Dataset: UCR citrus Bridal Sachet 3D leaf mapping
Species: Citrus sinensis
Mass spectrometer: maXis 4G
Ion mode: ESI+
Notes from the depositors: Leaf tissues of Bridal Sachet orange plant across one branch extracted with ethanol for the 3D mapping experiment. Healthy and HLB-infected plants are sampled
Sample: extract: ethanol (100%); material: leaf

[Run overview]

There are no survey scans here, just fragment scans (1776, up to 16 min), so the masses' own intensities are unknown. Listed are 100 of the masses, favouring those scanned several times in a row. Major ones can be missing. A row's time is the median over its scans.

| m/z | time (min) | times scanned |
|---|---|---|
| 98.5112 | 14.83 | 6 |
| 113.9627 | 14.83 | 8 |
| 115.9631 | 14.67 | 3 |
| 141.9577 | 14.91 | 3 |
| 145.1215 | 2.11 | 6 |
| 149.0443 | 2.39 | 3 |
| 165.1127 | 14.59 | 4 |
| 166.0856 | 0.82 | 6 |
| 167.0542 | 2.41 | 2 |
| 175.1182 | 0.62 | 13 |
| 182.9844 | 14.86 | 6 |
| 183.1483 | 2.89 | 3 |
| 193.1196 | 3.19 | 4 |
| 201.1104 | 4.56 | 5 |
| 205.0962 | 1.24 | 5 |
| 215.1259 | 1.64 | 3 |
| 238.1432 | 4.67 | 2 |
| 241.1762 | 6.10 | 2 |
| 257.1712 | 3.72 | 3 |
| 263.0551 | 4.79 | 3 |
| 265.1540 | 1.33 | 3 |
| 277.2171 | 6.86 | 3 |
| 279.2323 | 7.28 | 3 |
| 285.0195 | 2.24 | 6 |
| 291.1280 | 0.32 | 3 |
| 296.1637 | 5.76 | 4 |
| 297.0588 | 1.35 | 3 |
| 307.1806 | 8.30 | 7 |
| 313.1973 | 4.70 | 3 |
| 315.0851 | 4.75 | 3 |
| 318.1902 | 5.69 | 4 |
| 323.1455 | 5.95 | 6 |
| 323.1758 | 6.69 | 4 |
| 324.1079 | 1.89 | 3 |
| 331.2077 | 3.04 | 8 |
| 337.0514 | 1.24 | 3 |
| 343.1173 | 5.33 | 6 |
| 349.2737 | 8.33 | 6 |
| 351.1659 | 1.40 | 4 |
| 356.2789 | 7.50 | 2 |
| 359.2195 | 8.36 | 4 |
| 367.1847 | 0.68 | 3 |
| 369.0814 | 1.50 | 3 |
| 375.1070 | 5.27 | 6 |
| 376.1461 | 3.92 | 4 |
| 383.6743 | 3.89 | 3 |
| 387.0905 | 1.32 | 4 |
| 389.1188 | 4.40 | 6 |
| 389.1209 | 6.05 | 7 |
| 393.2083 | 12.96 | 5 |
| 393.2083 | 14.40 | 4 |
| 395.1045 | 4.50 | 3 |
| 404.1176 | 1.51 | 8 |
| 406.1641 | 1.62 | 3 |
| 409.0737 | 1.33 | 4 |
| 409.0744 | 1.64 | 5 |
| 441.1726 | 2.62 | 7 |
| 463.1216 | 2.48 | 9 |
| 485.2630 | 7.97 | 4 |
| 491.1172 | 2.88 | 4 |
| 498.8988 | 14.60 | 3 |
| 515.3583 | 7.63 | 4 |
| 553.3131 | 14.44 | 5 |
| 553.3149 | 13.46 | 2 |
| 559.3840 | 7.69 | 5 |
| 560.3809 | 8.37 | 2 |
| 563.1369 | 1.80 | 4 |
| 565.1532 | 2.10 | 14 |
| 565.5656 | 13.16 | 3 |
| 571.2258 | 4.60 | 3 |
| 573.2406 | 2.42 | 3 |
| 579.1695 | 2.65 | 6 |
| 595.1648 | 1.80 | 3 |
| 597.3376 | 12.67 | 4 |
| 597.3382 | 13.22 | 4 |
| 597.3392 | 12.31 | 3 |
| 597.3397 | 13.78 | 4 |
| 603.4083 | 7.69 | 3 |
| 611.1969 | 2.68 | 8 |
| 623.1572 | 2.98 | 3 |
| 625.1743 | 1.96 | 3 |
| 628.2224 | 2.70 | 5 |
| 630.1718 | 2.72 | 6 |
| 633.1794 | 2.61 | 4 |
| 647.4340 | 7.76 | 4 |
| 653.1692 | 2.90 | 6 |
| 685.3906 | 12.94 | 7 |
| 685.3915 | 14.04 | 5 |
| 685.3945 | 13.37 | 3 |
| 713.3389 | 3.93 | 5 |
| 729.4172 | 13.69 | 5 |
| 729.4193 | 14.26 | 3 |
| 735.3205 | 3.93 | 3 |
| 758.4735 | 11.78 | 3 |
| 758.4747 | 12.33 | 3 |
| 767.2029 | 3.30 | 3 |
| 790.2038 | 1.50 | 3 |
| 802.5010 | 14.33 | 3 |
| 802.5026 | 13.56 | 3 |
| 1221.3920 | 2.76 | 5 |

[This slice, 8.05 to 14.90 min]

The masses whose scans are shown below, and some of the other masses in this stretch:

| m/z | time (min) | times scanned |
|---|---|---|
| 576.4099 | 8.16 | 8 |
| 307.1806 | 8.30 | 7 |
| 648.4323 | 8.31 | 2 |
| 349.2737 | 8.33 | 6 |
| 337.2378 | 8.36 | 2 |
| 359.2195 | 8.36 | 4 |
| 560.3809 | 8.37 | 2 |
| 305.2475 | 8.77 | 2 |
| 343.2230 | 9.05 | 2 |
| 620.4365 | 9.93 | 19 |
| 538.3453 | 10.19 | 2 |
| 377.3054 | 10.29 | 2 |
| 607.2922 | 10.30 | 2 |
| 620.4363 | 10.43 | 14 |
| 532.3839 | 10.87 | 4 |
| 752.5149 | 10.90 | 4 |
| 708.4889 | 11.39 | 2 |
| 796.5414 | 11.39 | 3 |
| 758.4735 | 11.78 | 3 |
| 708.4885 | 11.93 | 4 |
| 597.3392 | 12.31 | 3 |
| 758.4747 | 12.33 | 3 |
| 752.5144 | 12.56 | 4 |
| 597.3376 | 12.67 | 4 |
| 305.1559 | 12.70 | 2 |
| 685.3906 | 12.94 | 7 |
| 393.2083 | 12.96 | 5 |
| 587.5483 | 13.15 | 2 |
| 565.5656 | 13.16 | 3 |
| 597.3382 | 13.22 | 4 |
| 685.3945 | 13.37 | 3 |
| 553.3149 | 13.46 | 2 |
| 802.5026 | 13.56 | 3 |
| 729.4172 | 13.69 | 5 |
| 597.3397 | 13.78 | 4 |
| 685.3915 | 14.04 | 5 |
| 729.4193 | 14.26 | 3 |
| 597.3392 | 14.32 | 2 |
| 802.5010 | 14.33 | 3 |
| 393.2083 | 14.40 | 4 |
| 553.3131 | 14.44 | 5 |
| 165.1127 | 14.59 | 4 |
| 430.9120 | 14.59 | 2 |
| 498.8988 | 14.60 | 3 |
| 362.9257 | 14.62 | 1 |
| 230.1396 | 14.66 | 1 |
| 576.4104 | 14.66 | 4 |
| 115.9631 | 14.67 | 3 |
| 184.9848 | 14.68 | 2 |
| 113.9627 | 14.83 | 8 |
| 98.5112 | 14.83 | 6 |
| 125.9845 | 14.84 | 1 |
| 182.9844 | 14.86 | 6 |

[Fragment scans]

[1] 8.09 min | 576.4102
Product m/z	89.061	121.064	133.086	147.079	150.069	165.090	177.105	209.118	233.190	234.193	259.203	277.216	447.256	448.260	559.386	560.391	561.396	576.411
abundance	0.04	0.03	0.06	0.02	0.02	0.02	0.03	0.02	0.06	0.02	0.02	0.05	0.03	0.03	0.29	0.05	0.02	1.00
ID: [M+NH4]+ of C30H54O9, probably Anapoe-X-114, CC(C)(C)CC(C)(C)c1ccc(OCCOCCOCCOCCOCCOCCOCCOCCO)cc1. This scan alone may not settle the call.
Chance of each structure for C30H54O9 [M+NH4]+:
  Anapoe-X-114, CC(C)(C)CC(C)(C)c1ccc(OCCOCCOCCOCCOCCOCCOCCOCCO)cc1, p=0.70
  CCCCCCCCc1ccc(OCCOCCOCCOCCOCCOCCOCCOCCO)cc1, p=0.03
  not listed, p=0.27
Peak assignments:
  121.064 C8H9O+
  133.086 C6H13O3+ from *CCOCCOCCO
  147.079 C10H11O+
  165.090 C10H13O2+
  209.118 C12H17O3+
  233.190 C16H25O+ from *CCOc1ccc(C(C)(C)CC(C)(C)C)cc1
  259.203 C18H27O+
  277.216 C18H29O2+ from *CCOCCOc1ccc(C(C)(C)CC(C)(C)C)cc1
  447.256 C22H39O9+ from *c1ccc(OCCOCCOCCOCCOCCOCCOCCOCCO)cc1
  559.386 C30H55O9+ (NH3 lost)
  576.411 C30H58NO9+ (precursor)

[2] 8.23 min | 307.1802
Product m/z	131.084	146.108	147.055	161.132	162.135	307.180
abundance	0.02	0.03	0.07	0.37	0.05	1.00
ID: Ion formula C20H23N2O+; adduct and structure open.
Peak assignments:
  131.084 C10H11+ (C10H12N2O lost)
  147.055 C8H7N2O+ (C12H16 lost)
  161.132 C12H17+ (C8H6N2O lost)
  307.180 C20H23N2O+ (precursor)

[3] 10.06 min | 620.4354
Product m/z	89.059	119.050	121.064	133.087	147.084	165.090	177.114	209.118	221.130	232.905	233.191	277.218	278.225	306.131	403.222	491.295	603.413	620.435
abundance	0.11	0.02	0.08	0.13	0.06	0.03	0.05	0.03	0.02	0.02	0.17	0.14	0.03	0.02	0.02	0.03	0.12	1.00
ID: Ion formula C32H62NO10+; adduct and structure open. Likely class: Phenol ethers.
Peak assignments:
  89.059 C4H9O2+
  121.064 C8H9O+
  133.087 C6H13O3+
  165.090 C10H13O2+
  209.118 C12H17O3+
  221.130 C17H17+
  233.191 C16H25O+
  306.131 C16H20NO5+
  603.413 C32H59O10+ (NH3 lost)
  620.435 C32H62NO10+ (precursor)

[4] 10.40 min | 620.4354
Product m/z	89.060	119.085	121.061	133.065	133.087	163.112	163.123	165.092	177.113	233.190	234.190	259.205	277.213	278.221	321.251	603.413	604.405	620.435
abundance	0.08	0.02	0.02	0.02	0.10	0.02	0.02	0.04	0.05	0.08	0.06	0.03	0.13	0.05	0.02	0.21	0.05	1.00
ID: Ion formula C32H62NO10+; adduct and structure open.
Peak assignments:
  89.060 C4H9O2+
  119.085 C9H11+
  133.065 C9H9O+
  163.112 C11H15O+
  177.113 C8H17O4+
  233.190 C16H25O+
  259.205 C18H27O+
  277.213 C18H29O2+
  603.413 C32H59O10+ (NH3 lost)
  604.405 C31H58NO10+ (CH4 lost)
  620.435 C32H62NO10+ (precursor)

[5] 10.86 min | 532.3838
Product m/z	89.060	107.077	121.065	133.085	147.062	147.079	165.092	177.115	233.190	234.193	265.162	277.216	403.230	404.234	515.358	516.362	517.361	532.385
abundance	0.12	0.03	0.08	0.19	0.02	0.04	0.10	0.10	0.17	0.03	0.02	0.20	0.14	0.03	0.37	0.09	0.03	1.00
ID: Ion formula C28H54NO8+; adduct and structure open. Likely class: Benzene and substituted derivatives.
Peak assignments:
  121.065 C8H9O+
  147.079 C10H11O+
  233.190 C16H25O+
  265.162 C12H25O6+
  277.216 C18H29O2+
  403.230 C20H35O8+ (C8H19N lost)
  515.358 C28H51O8+ (NH3 lost)
  532.385 C28H54NO8+ (precursor)

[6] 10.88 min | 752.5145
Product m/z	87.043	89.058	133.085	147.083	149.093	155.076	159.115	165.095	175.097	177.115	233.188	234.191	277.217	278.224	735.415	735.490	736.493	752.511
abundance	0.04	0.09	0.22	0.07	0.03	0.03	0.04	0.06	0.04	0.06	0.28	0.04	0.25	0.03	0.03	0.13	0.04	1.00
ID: Ion formula C38H74NO13+; adduct and structure open.
Peak assignments:
  87.043 C4H7O2+
  89.058 C4H9O2+
  133.085 C6H13O3+
  159.115 C12H15+
  175.097 C8H15O4+
  233.188 C16H25O+
  277.217 C18H29O2+
  735.490 C38H71O13+ (NH3 lost)
  752.511 C38H74NO13+ (precursor)

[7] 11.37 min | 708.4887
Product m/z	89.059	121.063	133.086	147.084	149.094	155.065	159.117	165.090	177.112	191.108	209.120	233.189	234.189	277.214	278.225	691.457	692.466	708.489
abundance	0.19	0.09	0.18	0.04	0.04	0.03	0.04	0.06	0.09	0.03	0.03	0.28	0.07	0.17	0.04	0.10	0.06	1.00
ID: C36H70NO12+; most likely C36H66O12 as [M+NH4]+. No structure assigned.
Chance of each structure for C36H66O12 [M+NH4]+:
  Octoxynol-11, CC(C)(C)CC(C)(C)c1ccc(OCCOCCOCCOCCOCCOCCOCCOCCOCCOCCOCCO)cc1, p=0.57
  CCCCCCCCc1ccc(OCCOCCOCCOCCOCCOCCOCCOCCOCCOCCOCCO)cc1, p=0.08
  not listed, p=0.35
Peak assignments:
  89.059 C4H9O2+
  121.063 C8H9O+
  133.086 C6H13O3+
  149.094 C10H13O+
  159.117 C12H15+
  165.090 C10H13O2+
  177.112 C8H17O4+
  191.108 C12H15O2+
  233.189 C16H25O+
  277.214 C18H29O2+
  691.457 C36H67O12+ (NH3 lost)
  708.489 C36H70NO12+ (precursor)

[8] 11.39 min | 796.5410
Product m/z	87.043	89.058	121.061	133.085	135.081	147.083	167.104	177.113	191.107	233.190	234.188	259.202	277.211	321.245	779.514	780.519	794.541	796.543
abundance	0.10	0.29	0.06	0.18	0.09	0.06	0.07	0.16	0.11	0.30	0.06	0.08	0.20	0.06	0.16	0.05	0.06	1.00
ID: Ion formula C40H78NO14+; adduct and structure open.
Peak assignments:
  87.043 C4H7O2+
  89.058 C4H9O2+
  133.085 C6H13O3+
  135.081 C9H11O+
  177.113 C8H17O4+
  191.107 C12H15O2+
  233.190 C16H25O+
  779.514 C40H75O14+ (NH3 lost)

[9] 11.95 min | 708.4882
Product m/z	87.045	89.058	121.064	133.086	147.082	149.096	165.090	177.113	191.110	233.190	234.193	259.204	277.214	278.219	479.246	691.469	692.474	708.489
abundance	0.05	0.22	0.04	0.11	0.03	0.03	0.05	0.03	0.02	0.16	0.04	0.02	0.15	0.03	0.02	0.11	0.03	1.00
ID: C36H70NO12+; most likely C36H66O12 as [M+NH4]+. No structure assigned.
Chance of each structure for C36H66O12 [M+NH4]+:
  Octoxynol-11, CC(C)(C)CC(C)(C)c1ccc(OCCOCCOCCOCCOCCOCCOCCOCCOCCOCCOCCO)cc1, p=0.51
  CCCCCCCCc1ccc(OCCOCCOCCOCCOCCOCCOCCOCCOCCOCCOCCO)cc1, p=0.11
  not listed, p=0.38
Peak assignments:
  87.045 C4H7O2+
  89.058 C4H9O2+
  121.064 C8H9O+
  133.086 C6H13O3+
  149.096 C10H13O+
  165.090 C10H13O2+
  177.113 C8H17O4+
  233.190 C16H25O+
  259.204 C18H27O+
  277.214 C18H29O2+
  479.246 C22H39O11+

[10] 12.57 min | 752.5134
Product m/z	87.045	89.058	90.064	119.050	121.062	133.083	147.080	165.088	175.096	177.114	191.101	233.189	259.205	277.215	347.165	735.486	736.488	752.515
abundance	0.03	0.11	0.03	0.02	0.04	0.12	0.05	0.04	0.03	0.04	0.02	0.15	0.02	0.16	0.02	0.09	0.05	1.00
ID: Ion formula C38H74NO13+; adduct and structure open.
Peak assignments:
  87.045 C4H7O2+
  89.058 C4H9O2+
  147.080 C10H11O+
  175.096 C8H15O4+
  233.189 C16H25O+
  259.205 C18H27O+
  277.215 C18H29O2+
  735.486 C38H71O13+ (NH3 lost)
  736.488 C37H70NO13+ (CH4 lost)

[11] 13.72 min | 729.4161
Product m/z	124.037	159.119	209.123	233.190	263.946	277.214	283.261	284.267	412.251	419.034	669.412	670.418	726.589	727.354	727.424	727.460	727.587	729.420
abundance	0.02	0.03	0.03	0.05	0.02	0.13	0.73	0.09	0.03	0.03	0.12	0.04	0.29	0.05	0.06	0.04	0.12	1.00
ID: C36H66KO12+; most likely C36H66O12 as [M+K]+. No structure assigned. Another ion of the same compound would help confirm this.
Peak assignments:
  233.190 C16H25O+
  277.214 C18H29O2+
  283.261 C18H35O2+
  729.420 C36H66KO12+ (precursor)

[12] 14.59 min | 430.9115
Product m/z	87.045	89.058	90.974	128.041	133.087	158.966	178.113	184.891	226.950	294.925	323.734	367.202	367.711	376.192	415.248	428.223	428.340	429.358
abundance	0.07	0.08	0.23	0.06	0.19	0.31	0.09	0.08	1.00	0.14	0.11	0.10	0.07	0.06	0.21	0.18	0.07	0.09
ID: Small ions: 89.058 C4H9O2+, 87.045 C4H7O2+.

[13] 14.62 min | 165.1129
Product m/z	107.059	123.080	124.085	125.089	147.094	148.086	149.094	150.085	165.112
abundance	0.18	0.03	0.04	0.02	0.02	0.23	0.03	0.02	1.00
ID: Ion formula C8H13N4+; adduct and structure open.
Chance of each structure for C8H12N4 [M+H]+:
  N'-(2,6-dimethylpyrimidin-4-yl)ethanimidamide, CC(N)=Nc1cc(C)nc(C)n1, p=0.07
  CC1=NC(C)=NC(C)=NC(C)=N1 (in silico), p=0.06
  N'-(4,6-dimethylpyrimidin-2-yl)ethanimidamide, CC(N)=Nc1nc(C)cc(C)n1, p=0.06
  not listed, p=0.81
Peak assignments:
  107.059 C6H7N2+ (C2H6N2 lost)
  148.086 C8H10N3+ (NH3 lost)
  165.112 C8H13N4+ (precursor)

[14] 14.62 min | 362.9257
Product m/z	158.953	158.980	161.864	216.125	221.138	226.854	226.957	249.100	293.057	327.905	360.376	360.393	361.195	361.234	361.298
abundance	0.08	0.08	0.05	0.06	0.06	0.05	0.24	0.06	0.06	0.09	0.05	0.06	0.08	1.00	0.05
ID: Likely salt cluster ion. This scan alone may not settle the call.

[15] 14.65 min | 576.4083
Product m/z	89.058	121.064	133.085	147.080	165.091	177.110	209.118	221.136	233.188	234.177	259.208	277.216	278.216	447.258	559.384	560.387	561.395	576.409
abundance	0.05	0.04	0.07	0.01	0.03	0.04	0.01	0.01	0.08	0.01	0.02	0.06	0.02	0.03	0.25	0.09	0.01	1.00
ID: [M+NH4]+ of C30H54O9, probably Anapoe-X-114, CC(C)(C)CC(C)(C)c1ccc(OCCOCCOCCOCCOCCOCCOCCOCCO)cc1.
Chance of each structure for C30H54O9 [M+NH4]+:
  Anapoe-X-114, CC(C)(C)CC(C)(C)c1ccc(OCCOCCOCCOCCOCCOCCOCCOCCO)cc1, p=0.73
  CCCCCCCCc1ccc(OCCOCCOCCOCCOCCOCCOCCOCCO)cc1, p=0.04
  not listed, p=0.23
Peak assignments:
  89.058 C4H9O2+ from *CCOCCO
  121.064 C8H9O+
  133.085 C6H13O3+ from *CCOCCOCCO
  147.080 C10H11O+
  165.091 C10H13O2+
  177.110 C8H17O4+ from *CCOCCOCCOCCO
  209.118 C12H17O3+
  221.136 C10H21O5+ from *CCOCCOCCOCCOCCO
  233.188 C16H25O+ from *CCOc1ccc(C(C)(C)CC(C)(C)C)cc1
  277.216 C18H29O2+ from *CCOCCOc1ccc(C(C)(C)CC(C)(C)C)cc1
  447.258 C22H39O9+ from *c1ccc(OCCOCCOCCOCCOCCOCCOCCOCCO)cc1
  559.384 C30H55O9+ (NH3 lost)
  576.409 C30H58NO9+ (precursor)

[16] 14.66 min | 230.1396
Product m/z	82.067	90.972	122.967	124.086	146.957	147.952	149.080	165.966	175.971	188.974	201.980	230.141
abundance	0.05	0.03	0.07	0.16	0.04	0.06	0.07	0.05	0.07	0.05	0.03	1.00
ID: Ion formula C12H16N5+; adduct and structure open. This scan alone may not settle the call.

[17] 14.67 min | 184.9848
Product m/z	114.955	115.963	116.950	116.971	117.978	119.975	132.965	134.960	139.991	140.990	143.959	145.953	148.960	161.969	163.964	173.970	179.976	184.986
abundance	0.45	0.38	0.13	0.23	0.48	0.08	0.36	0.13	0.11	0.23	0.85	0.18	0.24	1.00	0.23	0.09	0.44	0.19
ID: Likely inorganic or metal-containing ion.

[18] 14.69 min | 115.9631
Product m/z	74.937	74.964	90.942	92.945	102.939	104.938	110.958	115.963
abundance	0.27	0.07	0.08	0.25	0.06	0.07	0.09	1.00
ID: Likely inorganic or metal-containing ion.

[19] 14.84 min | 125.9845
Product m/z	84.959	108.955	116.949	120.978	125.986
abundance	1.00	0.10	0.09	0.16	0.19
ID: Likely inorganic or metal-containing ion. This scan alone may not settle the call.

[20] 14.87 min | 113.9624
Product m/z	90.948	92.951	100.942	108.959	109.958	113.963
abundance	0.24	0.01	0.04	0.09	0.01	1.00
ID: Likely inorganic or metal-containing ion.

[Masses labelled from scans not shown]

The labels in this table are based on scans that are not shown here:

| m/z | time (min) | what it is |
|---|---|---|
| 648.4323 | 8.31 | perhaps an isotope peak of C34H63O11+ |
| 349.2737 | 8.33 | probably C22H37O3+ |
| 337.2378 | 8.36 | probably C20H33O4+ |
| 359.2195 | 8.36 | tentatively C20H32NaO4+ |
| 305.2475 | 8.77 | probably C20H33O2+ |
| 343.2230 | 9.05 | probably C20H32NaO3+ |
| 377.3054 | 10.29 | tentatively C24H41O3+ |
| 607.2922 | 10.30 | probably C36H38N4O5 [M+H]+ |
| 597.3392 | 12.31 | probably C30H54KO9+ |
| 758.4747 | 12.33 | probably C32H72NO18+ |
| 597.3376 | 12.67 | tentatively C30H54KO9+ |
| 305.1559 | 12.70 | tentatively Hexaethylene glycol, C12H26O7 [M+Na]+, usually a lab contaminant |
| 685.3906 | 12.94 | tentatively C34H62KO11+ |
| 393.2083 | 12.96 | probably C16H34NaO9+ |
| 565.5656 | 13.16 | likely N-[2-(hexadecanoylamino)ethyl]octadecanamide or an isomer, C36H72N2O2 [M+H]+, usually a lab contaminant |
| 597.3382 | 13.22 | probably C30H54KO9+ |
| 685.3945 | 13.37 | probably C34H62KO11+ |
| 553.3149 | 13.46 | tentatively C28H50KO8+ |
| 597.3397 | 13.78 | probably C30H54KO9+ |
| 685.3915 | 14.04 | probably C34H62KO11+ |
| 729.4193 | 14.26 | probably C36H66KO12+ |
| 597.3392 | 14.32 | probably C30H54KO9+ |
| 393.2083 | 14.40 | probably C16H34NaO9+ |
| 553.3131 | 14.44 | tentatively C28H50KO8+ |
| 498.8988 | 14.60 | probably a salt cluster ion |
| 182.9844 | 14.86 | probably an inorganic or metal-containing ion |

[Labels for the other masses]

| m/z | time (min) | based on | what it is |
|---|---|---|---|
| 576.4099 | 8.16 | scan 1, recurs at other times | likely Anapoe-X-114, C30H54O9 [M+NH4]+, usually a lab contaminant (perhaps background, or a peak's tail) |
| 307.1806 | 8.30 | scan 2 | C20H23N2O+ |
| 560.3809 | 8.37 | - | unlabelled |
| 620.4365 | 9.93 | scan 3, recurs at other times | C32H62NO10+ (perhaps background, or a peak's tail) |
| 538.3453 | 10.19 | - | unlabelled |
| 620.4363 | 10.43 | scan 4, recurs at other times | C32H62NO10+ (perhaps background, or a peak's tail) |
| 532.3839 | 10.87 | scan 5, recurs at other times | C28H54NO8+ (perhaps background, or a peak's tail) |
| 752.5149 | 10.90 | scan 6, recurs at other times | C38H74NO13+ (perhaps background, or a peak's tail) |
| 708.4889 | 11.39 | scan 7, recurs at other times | probably C36H66O12 [M+NH4]+ (perhaps background, or a peak's tail) |
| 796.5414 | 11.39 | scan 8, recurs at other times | C40H78NO14+ (perhaps background, or a peak's tail) |
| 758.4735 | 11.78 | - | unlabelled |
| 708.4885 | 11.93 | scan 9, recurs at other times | probably C36H66O12 [M+NH4]+ (perhaps background, or a peak's tail) |
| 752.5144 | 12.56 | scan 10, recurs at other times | C38H74NO13+ (perhaps background, or a peak's tail) |
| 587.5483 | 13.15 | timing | probably [M+Na]+ of the molecule that gives 565.5656 (likely N-[2-(hexadecanoylamino)ethyl]octadecanamide or an isomer), usually a lab contaminant |
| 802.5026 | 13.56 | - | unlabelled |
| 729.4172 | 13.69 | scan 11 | probably C36H66O12 [M+K]+ |
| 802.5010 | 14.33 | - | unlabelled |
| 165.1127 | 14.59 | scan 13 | C8H13N4+ |
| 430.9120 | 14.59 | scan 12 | unlabelled |
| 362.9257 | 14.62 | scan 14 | probably a salt cluster ion |
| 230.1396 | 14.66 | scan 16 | probably C12H16N5+ |
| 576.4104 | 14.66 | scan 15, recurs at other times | likely Anapoe-X-114, C30H54O9 [M+NH4]+, usually a lab contaminant (perhaps background, or a peak's tail) |
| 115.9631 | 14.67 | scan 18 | probably an inorganic or metal-containing ion |
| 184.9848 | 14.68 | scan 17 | probably an inorganic or metal-containing ion |
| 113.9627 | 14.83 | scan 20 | probably an inorganic or metal-containing ion |
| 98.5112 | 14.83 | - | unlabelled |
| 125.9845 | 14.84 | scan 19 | probably an inorganic or metal-containing ion |

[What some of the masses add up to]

- At 13.16 min, 2 masses probably come from one molecule, likely N-[2-(hexadecanoylamino)ethyl]octadecanamide or an isomer (C36H72N2O2), usually a lab contaminant: 565.5656 [M+H]+ and 587.5483 [M+Na]+.